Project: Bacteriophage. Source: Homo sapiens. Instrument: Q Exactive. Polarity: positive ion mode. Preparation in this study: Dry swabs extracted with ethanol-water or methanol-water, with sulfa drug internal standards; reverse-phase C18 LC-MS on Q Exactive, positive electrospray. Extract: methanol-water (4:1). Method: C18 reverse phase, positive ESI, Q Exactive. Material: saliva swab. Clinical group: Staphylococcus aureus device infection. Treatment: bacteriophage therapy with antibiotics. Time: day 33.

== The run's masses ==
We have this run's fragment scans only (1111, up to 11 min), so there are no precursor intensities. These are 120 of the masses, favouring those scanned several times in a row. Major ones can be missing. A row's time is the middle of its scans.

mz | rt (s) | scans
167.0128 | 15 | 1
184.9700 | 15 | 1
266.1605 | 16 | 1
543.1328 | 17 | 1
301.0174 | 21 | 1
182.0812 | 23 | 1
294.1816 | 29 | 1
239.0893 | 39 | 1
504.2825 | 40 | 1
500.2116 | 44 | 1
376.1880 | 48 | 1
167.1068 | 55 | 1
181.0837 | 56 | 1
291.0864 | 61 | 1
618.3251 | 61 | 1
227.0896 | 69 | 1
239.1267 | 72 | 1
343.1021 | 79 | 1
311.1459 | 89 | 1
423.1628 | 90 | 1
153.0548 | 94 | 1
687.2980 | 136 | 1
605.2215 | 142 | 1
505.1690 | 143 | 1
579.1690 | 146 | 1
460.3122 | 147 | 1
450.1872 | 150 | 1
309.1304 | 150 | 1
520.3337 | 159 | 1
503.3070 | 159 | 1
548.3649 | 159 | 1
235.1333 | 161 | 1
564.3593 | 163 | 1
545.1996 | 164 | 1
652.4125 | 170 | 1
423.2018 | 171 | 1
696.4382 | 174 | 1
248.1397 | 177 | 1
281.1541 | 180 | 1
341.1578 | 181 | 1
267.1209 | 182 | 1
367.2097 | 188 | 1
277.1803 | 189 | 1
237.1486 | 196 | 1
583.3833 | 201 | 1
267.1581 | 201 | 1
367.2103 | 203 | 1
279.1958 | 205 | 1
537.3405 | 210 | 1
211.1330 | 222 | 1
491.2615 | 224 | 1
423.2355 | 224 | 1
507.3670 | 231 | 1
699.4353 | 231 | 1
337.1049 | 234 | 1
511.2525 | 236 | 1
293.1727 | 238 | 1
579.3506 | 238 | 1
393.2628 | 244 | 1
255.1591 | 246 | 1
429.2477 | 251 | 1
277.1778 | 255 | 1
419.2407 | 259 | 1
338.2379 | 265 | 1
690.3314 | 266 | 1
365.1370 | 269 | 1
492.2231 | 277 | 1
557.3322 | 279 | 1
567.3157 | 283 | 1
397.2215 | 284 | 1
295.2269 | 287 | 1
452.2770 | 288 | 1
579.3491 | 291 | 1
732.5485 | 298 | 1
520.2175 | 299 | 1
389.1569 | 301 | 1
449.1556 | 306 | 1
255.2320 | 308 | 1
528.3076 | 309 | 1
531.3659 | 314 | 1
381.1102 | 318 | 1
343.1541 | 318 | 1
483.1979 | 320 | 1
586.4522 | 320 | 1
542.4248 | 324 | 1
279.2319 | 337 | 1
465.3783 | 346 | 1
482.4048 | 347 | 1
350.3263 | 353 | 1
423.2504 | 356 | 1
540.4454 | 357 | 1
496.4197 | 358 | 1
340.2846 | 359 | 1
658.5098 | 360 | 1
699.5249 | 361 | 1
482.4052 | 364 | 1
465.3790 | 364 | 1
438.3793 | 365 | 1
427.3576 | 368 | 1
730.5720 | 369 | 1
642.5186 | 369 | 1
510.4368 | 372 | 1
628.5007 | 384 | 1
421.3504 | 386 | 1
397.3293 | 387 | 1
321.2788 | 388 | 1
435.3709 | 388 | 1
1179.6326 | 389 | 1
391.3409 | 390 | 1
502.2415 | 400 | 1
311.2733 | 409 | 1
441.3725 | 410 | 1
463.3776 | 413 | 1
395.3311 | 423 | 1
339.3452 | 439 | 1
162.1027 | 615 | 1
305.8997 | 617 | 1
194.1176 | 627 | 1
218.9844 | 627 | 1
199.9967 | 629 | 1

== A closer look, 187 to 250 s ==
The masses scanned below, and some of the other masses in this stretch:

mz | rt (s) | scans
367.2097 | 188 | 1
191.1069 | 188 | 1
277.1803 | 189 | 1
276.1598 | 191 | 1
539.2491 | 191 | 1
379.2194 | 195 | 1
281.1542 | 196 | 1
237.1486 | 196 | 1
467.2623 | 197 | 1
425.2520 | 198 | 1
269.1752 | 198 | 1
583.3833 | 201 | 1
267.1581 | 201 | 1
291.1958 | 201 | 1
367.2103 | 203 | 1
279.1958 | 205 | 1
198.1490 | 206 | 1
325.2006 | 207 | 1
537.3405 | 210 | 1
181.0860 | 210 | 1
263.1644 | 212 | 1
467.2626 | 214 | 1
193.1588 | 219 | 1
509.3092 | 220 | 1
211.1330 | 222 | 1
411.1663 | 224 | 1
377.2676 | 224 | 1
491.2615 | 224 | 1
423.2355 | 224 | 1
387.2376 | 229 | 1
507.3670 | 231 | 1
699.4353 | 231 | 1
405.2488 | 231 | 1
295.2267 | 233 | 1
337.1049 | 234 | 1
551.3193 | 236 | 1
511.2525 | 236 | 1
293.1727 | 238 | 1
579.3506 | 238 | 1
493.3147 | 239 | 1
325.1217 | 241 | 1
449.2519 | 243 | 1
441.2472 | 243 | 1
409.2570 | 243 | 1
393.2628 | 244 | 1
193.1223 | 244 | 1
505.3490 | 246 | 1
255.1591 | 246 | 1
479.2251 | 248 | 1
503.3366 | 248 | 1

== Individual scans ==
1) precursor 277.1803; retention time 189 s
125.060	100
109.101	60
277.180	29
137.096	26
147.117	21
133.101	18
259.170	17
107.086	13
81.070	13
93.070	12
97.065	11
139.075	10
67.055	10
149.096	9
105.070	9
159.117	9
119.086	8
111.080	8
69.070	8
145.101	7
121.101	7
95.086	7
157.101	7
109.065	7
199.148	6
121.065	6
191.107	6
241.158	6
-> Ion formula C17H25O3+; adduct and structure open. Confidence 1.00.
Peak formulas, by exact mass:
- 277.180 C17H25O3+ precursor
- 259.170 C17H23O2+ (H2O lost)
- 199.148 C15H19+ (C2H6O3 lost)
- 191.107 C12H15O2+ (C5H10O lost)
- 159.117 C12H15+ (C5H10O3 lost)
- 157.101 C12H13+ (C5H12O3 lost)
- 149.096 C10H13O+ (C7H12O2 lost)
- 147.117 C11H15+ (C6H10O3 lost)
- 145.101 C11H13+ (C6H12O3 lost)
- 139.075 C8H11O2+ (C9H14O lost)
- 137.096 C9H13O+ (C8H12O2 lost)
- 133.101 C10H13+ (C7H12O3 lost)
- 125.060 C7H9O2+ (C10H16O lost)
- 121.101 C9H13+ (C8H12O3 lost)
- 121.065 C8H9O+ (C9H16O2 lost)
- 119.086 C9H11+ (C8H14O3 lost)
- 111.080 C7H11O+ (C10H14O2 lost)
- 109.101 C8H13+ (C9H12O3 lost)
- 109.065 C7H9O+ (C10H16O2 lost)
- 107.086 C8H11+ (C9H14O3 lost)
- 105.070 C8H9+ (C9H16O3 lost)
- 97.065 C6H9O+ (C11H16O2 lost)
- 95.086 C7H11+ (C10H14O3 lost)
- 93.070 C7H9+ (C10H16O3 lost)
- 81.070 C6H9+ (C11H16O3 lost)
- 69.070 C5H9+
- 67.055 C5H7+

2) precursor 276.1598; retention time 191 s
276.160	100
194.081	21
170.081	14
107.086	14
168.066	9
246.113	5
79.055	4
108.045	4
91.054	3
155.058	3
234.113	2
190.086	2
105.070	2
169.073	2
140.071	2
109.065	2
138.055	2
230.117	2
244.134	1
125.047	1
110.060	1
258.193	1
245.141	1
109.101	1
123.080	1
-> Ion formula C16H22NO3+; adduct and structure open. Confidence 0.90.
Peak formulas, by exact mass:
- 276.160 C16H22NO3+ precursor
- 246.113 C14H16NO3+ (C2H6 lost)
- 244.134 C15H18NO2+ (CH4O lost)
- 234.113 C13H16NO3+ (C3H6 lost)
- 230.117 C14H16NO2+ (C2H6O lost)
- 194.081 C10H12NO3+ (C6H10 lost)
- 190.086 C11H12NO2+ (C5H10O lost)
- 170.081 C8H12NO3+ (C8H10 lost)
- 168.066 C8H10NO3+ (C8H12 lost)
- 155.058 C7H9NO3+•
- 140.071 C7H10NO2+ (C9H12O lost)
- 138.055 C7H8NO2+ (C9H14O lost)
- 123.080 C8H11O+ (C8H11NO2 lost)
- 110.060 C6H8NO+ (C10H14O2 lost)
- 109.101 C8H13+ (C8H9NO3 lost)
- 109.065 C7H9O+ (C9H13NO2 lost)
- 108.045 C6H6NO+ (C10H16O2 lost)
- 107.086 C8H11+ (C8H11NO3 lost)
- 105.070 C8H9+ (C8H13NO3 lost)
- 91.054 C7H7+ (C9H15NO3 lost)
- 79.055 C6H7+ (C10H15NO3 lost)

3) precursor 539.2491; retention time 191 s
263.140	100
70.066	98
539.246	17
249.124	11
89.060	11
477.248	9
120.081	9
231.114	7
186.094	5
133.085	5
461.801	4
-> Ion C28H35N4O7+, likely [M+H]+ of C28H34N4O7; structure open. Confidence 0.97. Class: Polypeptides.
Peak formulas, by exact mass:
- 539.246 C28H35N4O7+ precursor
- 263.140 C14H19N2O3+
- 249.124 C13H17N2O3+
- 231.114 C13H15N2O2+
- 120.081 C8H10N+
- 70.066 C4H8N+
Possible structures for C28H34N4O7 [M+H]+ (probability):
- NC(CCC(=O)O)C(=O)NC(Cc1ccccc1)C(=O)N1CCCC1C(=O)NC(Cc1ccccc1)C(=O)O (in silico) 21%
- other 79%

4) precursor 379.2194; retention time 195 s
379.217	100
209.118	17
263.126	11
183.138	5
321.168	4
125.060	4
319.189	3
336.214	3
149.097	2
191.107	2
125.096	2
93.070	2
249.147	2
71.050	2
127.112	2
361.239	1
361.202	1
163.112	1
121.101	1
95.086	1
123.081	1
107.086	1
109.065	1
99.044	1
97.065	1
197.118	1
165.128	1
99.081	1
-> Mass differences fit HNCO to 336.214. By mass alone: 165.128 C11H17O+, 163.112 C11H15O+, 149.097 C10H13O+, 127.112 C8H15O+, 125.096 C8H13O+, 125.060 C7H9O2+, 123.081 C8H11O+, 121.101 C9H13+, 109.065 C7H9O+, 107.086 C8H11+, 99.081 C6H11O+, 99.044 C5H7O2+, 97.065 C6H9O+, 95.086 C7H11+, 93.070 C7H9+, 71.050 C4H7O+. Formula candidates: C15H31N4O7+, score 0.10. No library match.

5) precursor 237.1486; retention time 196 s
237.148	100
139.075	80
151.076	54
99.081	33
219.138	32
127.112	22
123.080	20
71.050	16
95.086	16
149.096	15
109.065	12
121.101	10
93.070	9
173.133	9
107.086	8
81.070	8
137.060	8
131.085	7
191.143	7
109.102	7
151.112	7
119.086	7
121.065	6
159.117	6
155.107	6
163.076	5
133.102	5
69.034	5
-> Level 3: related to the [M+H]+ ion of 1,7,7-Trimethyl-1,2,3,3a,5a,6,7,8-Octahydrocyclopenta[c]pentalene-4-Carboxylic Acid, CC1CCC2C(C(=O)O)=CC3CC(C)(C)CC132, with +O -CH2 (+1.9793 Da). (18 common, 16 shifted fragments) Ion C14H21O3+, neutral C14H20O3. The link is tentative.
Peak formulas, by exact mass:
- 237.148 C14H21O3+ precursor
- 219.138 C14H19O2+ (H2O lost)
- 191.143 C13H19O+ (CH2O2 lost)
- 163.076 C10H11O2+ (C4H10O lost)
- 159.117 C12H15+ (C2H6O3 lost)
- 151.112 C10H15O+ (C4H6O2 lost)
- 151.076 C9H11O2+ (C5H10O lost)
- 149.096 C10H13O+ (C4H8O2 lost)
- 139.075 C8H11O2+ (C6H10O lost)
- 137.060 C8H9O2+ (C6H12O lost)
- 133.102 C10H13+ (C4H8O3 lost)
- 131.085 C10H11+ (C4H10O3 lost)
- 123.080 C8H11O+ (C6H10O2 lost)
- 121.101 C9H13+ (C5H8O3 lost)
- 121.065 C8H9O+ (C6H12O2 lost)
- 119.086 C9H11+ (C5H10O3 lost)
- 109.102 C8H13+ (C6H8O3 lost)
- 109.065 C7H9O+ (C7H12O2 lost)
- 107.086 C8H11+ (C6H10O3 lost)
- 95.086 C7H11+ (C7H10O3 lost)
- 93.070 C7H9+ (C7H12O3 lost)
- 81.070 C6H9+ (C8H12O3 lost)
- 71.050 C4H7O+ (C10H14O2 lost)
- 69.034 C4H5O+ (C10H16O2 lost)

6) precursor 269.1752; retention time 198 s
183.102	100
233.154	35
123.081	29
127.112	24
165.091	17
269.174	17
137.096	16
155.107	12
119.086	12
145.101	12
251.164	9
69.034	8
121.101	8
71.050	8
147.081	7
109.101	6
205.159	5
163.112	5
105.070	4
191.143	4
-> Ion formula C15H25O4+; adduct and structure open. Confidence 1.00.
Peak formulas, by exact mass:
- 269.174 C15H25O4+ precursor
- 251.164 C15H23O3+ (H2O lost)
- 233.154 C15H21O2+ (2 H2O lost)
- 205.159 C14H21O+ (CH2O2 + H2O lost)
- 191.143 C13H19O+ (C2H6O3 lost)
- 183.102 C10H15O3+ (C5H10O lost)
- 165.091 C10H13O2+ (C5H12O2 lost)
- 163.112 C11H15O+ (C4H10O3 lost)
- 155.107 C9H15O2+ (C6H10O2 lost)
- 147.081 C10H11O+
- 145.101 C11H13+
- 137.096 C9H13O+ (C6H12O3 lost)
- 127.112 C8H15O+ (C7H10O3 lost)
- 123.081 C8H11O+ (C7H14O3 lost)
- 121.101 C9H13+ (C6H12O4 lost)
- 119.086 C9H11+ (C6H14O4 lost)
- 109.101 C8H13+ (C7H12O4 lost)
- 105.070 C8H9+ (C7H16O4 lost)
- 71.050 C4H7O+ (C11H18O3 lost)
- 69.034 C4H5O+

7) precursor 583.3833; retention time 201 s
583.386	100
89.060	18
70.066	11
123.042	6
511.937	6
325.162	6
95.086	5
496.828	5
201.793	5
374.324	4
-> By mass alone: 95.086 C7H11+, 89.060 C4H9O2+, 70.066 C4H8N+. Formula: undetermined. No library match.

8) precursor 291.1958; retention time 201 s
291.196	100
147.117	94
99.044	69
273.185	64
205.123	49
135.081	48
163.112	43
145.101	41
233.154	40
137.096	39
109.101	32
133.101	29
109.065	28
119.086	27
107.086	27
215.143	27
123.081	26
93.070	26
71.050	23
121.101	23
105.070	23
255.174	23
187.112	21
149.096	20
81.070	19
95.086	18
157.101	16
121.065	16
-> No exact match. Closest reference: Dihydroartemisinin, CC1CCC2C(C)C(O)OC3OC4(C)CCC1C32OO4 ([M+H-2H2O]+ 249.1485), shifted by +42.0470 (+C3H6). 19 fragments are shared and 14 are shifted. Ion formula C18H27O3+. Treat the relationship as a lead only.
Peak formulas, by exact mass:
- 291.196 C18H27O3+ precursor
- 273.185 C18H25O2+ (H2O lost)
- 255.174 C18H23O+ (2 H2O lost)
- 233.154 C15H21O2+ (C3H6O lost)
- 215.143 C15H19O+ (C3H8O2 lost)
- 163.112 C11H15O+ (C7H12O2 lost)
- 157.101 C12H13+ (C6H14O3 lost)
- 149.096 C10H13O+ (C8H14O2 lost)
- 147.117 C11H15+ (C7H12O3 lost)
- 145.101 C11H13+ (C7H14O3 lost)
- 137.096 C9H13O+ (C9H14O2 lost)
- 135.081 C9H11O+ (C9H16O2 lost)
- 133.101 C10H13+ (C8H14O3 lost)
- 123.081 C8H11O+ (C10H16O2 lost)
- 121.101 C9H13+ (C9H14O3 lost)
- 121.065 C8H9O+ (C10H18O2 lost)
- 119.086 C9H11+ (C9H16O3 lost)
- 109.101 C8H13+ (C10H14O3 lost)
- 109.065 C7H9O+ (C11H18O2 lost)
- 107.086 C8H11+ (C10H16O3 lost)
- 105.070 C8H9+ (C10H18O3 lost)
- 95.086 C7H11+ (C11H16O3 lost)
- 93.070 C7H9+ (C11H18O3 lost)
- 81.070 C6H9+
- 71.050 C4H7O+

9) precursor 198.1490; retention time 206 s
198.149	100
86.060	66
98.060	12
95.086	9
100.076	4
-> Ion formula C11H20NO2+; adduct and structure open. Confidence 1.00.
Peak formulas, by exact mass:
- 198.149 C11H20NO2+ precursor
- 100.076 C5H10NO+ (C6H10O lost)
- 98.060 C5H8NO+ (C6H12O lost)
- 95.086 C7H11+ (C4H9NO2 lost)
- 86.060 C4H8NO+ (C7H12O lost)

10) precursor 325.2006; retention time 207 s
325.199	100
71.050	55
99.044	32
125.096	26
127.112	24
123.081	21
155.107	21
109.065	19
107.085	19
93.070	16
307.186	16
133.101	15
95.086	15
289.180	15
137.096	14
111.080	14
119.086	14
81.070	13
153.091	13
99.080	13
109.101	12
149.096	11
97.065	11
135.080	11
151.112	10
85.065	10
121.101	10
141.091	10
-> Ion C18H29O5+, likely [M+H]+ of C18H28O5; structure open. Confidence 0.75.
Peak formulas, by exact mass:
- 325.199 C18H29O5+ precursor
- 289.180 C18H25O3+ (2 H2O lost)
- 155.107 C9H15O2+ (C9H14O3 lost)
- 153.091 C9H13O2+ (C9H16O3 lost)
- 151.112 C10H15O+ (C8H14O4 lost)
- 149.096 C10H13O+ (C8H16O4 lost)
- 141.091 C8H13O2+ (C10H16O3 lost)
- 137.096 C9H13O+ (C9H16O4 lost)
- 135.080 C9H11O+ (C9H18O4 lost)
- 133.101 C10H13+ (C8H16O5 lost)
- 127.112 C8H15O+ (C10H14O4 lost)
- 125.096 C8H13O+
- 123.081 C8H11O+
- 121.101 C9H13+
- 119.086 C9H11+
- 111.080 C7H11O+
- 109.101 C8H13+
- 109.065 C7H9O+
- 107.085 C8H11+
- 99.080 C6H11O+
- 99.044 C5H7O2+
- 97.065 C6H9O+
- 95.086 C7H11+
- 93.070 C7H9+
- 85.065 C5H9O+
- 81.070 C6H9+
- 71.050 C4H7O+

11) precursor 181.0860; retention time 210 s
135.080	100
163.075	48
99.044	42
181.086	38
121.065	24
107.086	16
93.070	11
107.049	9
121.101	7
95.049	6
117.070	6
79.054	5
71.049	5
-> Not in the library, but it fragments like Phloroglucinol (Oc1cc(O)cc(O)c1) offset by +54.0470 = +C4H6. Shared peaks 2, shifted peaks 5. That gives C10H12O3 ([M+H]+). Treat the relationship as a lead only.
Peak formulas, by exact mass:
- 181.086 C10H13O3+ precursor
- 163.075 C10H11O2+ (H2O lost)
- 135.080 C9H11O+ (CH2O2 lost)
- 121.065 C8H9O+ (C2H4O2 lost)
- 107.086 C8H11+ (C2H2O3 lost)
- 99.044 C5H7O2+ (C5H6O lost)
- 71.049 C4H7O+ (C6H6O2 lost)

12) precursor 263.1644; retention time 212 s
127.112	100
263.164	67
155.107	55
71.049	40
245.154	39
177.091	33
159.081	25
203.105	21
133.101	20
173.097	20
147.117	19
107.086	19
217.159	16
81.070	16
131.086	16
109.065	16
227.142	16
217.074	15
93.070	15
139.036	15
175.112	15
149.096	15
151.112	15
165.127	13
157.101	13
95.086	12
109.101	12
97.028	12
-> Ion formula C16H23O3+; adduct and structure open. Confidence 1.00.
Peak formulas, by exact mass:
- 263.164 C16H23O3+ precursor
- 245.154 C16H21O2+ (H2O lost)
- 217.159 C15H21O+ (CH2O2 lost)
- 177.091 C11H13O2+ (C5H10O lost)
- 175.112 C12H15O+ (C4H8O2 lost)
- 173.097 C12H13O+ (C4H10O2 lost)
- 165.127 C11H17O+ (C5H6O2 lost)
- 159.081 C11H11O+ (C5H12O2 lost)
- 157.101 C12H13+ (C4H10O3 lost)
- 155.107 C9H15O2+ (C7H8O lost)
- 151.112 C10H15O+ (C6H8O2 lost)
- 149.096 C10H13O+ (C6H10O2 lost)
- 147.117 C11H15+ (C5H8O3 lost)
- 133.101 C10H13+ (C6H10O3 lost)
- 131.086 C10H11+ (C6H12O3 lost)
- 127.112 C8H15O+ (C8H8O2 lost)
- 109.101 C8H13+ (C8H10O3 lost)
- 109.065 C7H9O+ (C9H14O2 lost)
- 107.086 C8H11+ (C8H12O3 lost)
- 97.028 C5H5O2+ (C11H18O lost)
- 95.086 C7H11+ (C9H12O3 lost)
- 93.070 C7H9+ (C9H14O3 lost)
- 81.070 C6H9+ (C10H14O3 lost)
- 71.049 C4H7O+ (C12H16O2 lost)

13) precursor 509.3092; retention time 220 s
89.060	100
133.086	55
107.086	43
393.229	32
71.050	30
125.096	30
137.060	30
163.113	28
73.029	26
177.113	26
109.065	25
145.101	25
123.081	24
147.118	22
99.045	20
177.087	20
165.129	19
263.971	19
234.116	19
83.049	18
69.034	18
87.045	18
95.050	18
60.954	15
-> By mass alone: 145.101 C11H13+, 137.060 C8H9O2+, 133.086 C6H13O3+, 125.096 C8H13O+, 123.081 C8H11O+, 109.065 C7H9O+, 107.086 C8H11+, 99.045 C5H7O2+, 95.050 C6H7O+, 89.060 C4H9O2+, 87.045 C4H7O2+, 83.049 C5H7O+, 73.029 C3H5O2+, 71.050 C4H7O+, 69.034 C4H5O+. Formula: undetermined. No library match.

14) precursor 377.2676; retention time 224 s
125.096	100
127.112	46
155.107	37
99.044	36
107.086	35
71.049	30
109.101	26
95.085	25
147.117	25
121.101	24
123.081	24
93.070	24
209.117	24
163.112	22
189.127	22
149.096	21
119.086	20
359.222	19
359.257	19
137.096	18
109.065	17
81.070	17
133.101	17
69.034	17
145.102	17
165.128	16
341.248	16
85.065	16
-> Mass differences fit H2O to 359.257, 2 H2O to 341.248. Formula candidates: C23H37O4+, score 0.83. Assuming C23H37O4+: fragment formulas: 359.257 C23H35O3+, 341.248 C23H33O2+, 209.117 C12H17O3+, 189.127 C13H17O+, 165.128 C11H17O+, 163.112 C11H15O+, 155.107 C9H15O2+, 149.096 C10H13O+, 147.117 C11H15+, 145.102 C11H13+, 137.096 C9H13O+, 133.101 C10H13+, 127.112 C8H15O+, 125.096 C8H13O+, 123.081 C8H11O+, 121.101 C9H13+, 119.086 C9H11+, 109.101 C8H13+, 109.065 C7H9O+, 107.086 C8H11+, 99.044 C5H7O2+, 95.085 C7H11+, 93.070 C7H9+, 85.065 C5H9O+, 81.070 C6H9+, 71.049 C4H7O+, 69.034 C4H5O+. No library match. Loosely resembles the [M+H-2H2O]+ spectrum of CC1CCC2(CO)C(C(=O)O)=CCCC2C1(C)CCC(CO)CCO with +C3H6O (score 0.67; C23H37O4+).

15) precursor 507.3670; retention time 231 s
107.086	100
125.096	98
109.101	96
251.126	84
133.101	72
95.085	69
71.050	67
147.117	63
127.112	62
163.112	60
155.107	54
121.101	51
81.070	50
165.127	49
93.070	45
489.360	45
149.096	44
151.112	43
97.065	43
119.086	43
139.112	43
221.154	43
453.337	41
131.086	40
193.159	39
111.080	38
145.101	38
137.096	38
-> Ion C30H51O6+, likely [M+H]+ of C30H50O6; structure open. Confidence 0.75.
Peak formulas, by exact mass:
- 489.360 C30H49O5+ (H2O lost)
- 453.337 C30H45O3+ (3 H2O lost)
- 221.154 C14H21O2+
- 193.159 C13H21O+
- 165.127 C11H17O+
- 163.112 C11H15O+
- 155.107 C9H15O2+
- 151.112 C10H15O+
- 149.096 C10H13O+
- 147.117 C11H15+
- 145.101 C11H13+
- 139.112 C9H15O+
- 137.096 C9H13O+
- 133.101 C10H13+
- 131.086 C10H11+
- 127.112 C8H15O+
- 125.096 C8H13O+
- 121.101 C9H13+
- 119.086 C9H11+
- 111.080 C7H11O+
- 109.101 C8H13+
- 107.086 C8H11+
- 97.065 C6H9O+
- 95.085 C7H11+
- 93.070 C7H9+
- 81.070 C6H9+
- 71.050 C4H7O+
Possible structures for C30H50O6 [M+H]+ (probability):
- C=C(C)C1CCC(C)(C2CCC3(C)OC(C(=C)CCC(O)C4(C)CCC(C(C)(C)O)O4)CCC3O2)O1 7%
- C=C(C)C1CCC(C)(C2CCC3(C)OC(C(C)=CCC4OC(C(C)(C)O)CCC4(C)O)CCC3O2)O1 4%
- other 89%

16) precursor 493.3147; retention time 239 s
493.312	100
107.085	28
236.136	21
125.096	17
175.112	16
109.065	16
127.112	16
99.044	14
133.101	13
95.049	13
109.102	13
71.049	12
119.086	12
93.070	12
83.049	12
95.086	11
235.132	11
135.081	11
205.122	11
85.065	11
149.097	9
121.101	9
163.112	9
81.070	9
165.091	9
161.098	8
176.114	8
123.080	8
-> By mass alone: 165.091 C10H13O2+, 163.112 C11H15O+, 135.081 C9H11O+, 133.101 C10H13+, 127.112 C8H15O+, 125.096 C8H13O+, 123.080 C8H11O+, 121.101 C9H13+, 119.086 C9H11+, 109.102 C8H13+, 109.065 C7H9O+, 107.085 C8H11+, 99.044 C5H7O2+, 95.086 C7H11+, 95.049 C6H7O+, 93.070 C7H9+, 85.065 C5H9O+, 83.049 C5H7O+, 81.070 C6H9+, 71.049 C4H7O+. Formula: undetermined. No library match.

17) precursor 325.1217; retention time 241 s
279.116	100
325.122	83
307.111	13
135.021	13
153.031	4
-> Tentative composition C15H21N2O4S+. The call may need more than this one scan. Confidence 0.52.
Peak formulas, by exact mass:
- 325.122 C15H21N2O4S+ precursor
- 307.111 C15H19N2O3S+ (H2O lost)
- 279.116 C14H19N2O2S+ (CH2O2 lost)

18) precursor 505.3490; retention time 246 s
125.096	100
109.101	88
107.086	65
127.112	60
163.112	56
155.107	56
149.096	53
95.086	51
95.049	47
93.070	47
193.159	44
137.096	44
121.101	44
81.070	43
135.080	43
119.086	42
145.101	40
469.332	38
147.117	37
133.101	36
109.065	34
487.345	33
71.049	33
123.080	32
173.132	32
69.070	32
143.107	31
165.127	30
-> Formula candidates: C25H49N2O8+, score 0.57. Assuming C25H49N2O8+: assigned ions: 193.159 C13H21O+, 173.132 C13H17+, 165.127 C11H17O+, 163.112 C11H15O+, 155.107 C9H15O2+, 149.096 C10H13O+, 147.117 C11H15+, 145.101 C11H13+, 143.107 C8H15O2+, 137.096 C9H13O+, 135.080 C9H11O+, 133.101 C10H13+, 127.112 C8H15O+, 125.096 C8H13O+, 123.080 C8H11O+, 121.101 C9H13+, 119.086 C9H11+, 109.101 C8H13+, 109.065 C7H9O+, 107.086 C8H11+, 95.086 C7H11+, 95.049 C6H7O+, 93.070 C7H9+, 81.070 C6H9+, 71.049 C4H7O+, 69.070 C5H9+. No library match.

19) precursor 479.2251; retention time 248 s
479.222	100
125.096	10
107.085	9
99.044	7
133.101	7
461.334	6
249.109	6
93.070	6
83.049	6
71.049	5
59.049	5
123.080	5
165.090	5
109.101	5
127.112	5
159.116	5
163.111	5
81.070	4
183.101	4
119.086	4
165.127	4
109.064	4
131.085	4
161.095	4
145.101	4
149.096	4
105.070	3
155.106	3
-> By mass alone: 159.116 C12H15+, 145.101 C11H13+, 133.101 C10H13+, 127.112 C8H15O+, 119.086 C9H11+, 109.101 C8H13+, 107.085 C8H11+, 105.070 C8H9+, 99.044 C5H7O2+, 93.070 C7H9+, 83.049 C5H7O+, 81.070 C6H9+, 71.049 C4H7O+, 59.049 C3H7O+. Formula: undetermined. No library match.

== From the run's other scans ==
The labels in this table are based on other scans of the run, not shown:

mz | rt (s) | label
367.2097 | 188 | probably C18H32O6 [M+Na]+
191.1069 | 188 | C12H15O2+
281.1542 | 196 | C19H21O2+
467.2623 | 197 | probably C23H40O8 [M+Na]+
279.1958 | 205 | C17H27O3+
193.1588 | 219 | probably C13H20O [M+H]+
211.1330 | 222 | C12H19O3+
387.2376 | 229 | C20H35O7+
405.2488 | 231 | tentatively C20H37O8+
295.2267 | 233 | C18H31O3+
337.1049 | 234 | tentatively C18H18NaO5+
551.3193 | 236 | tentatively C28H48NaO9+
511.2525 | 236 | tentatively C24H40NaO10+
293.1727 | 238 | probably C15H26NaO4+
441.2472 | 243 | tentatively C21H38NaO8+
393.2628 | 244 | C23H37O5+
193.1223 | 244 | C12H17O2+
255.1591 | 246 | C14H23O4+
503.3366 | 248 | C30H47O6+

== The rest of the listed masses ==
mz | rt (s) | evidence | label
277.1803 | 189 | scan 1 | C17H25O3+
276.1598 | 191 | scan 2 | C16H22NO3+
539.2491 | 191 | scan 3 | probably C28H34N4O7 [M+H]+
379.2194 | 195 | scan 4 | unknown
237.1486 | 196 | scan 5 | probably C14H20O3 [M+H]+
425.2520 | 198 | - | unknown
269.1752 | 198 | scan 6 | C15H25O4+
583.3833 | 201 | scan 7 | unknown
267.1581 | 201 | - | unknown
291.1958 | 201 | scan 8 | C18H27O3+
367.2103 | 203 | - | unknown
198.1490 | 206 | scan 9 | C11H20NO2+
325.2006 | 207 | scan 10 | probably C18H28O5 [M+H]+
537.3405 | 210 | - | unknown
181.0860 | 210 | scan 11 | probably C10H12O3 [M+H]+
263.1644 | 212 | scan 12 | C16H23O3+
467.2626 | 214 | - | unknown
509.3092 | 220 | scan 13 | unknown
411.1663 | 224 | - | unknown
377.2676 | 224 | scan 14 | unknown
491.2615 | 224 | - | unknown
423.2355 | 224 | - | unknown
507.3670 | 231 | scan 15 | probably C30H50O6 [M+H]+
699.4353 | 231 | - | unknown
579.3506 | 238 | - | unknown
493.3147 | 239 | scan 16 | unknown
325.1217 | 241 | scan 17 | tentatively C15H21N2O4S+
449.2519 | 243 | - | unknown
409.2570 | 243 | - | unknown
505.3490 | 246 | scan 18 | unknown
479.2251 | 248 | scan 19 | unknown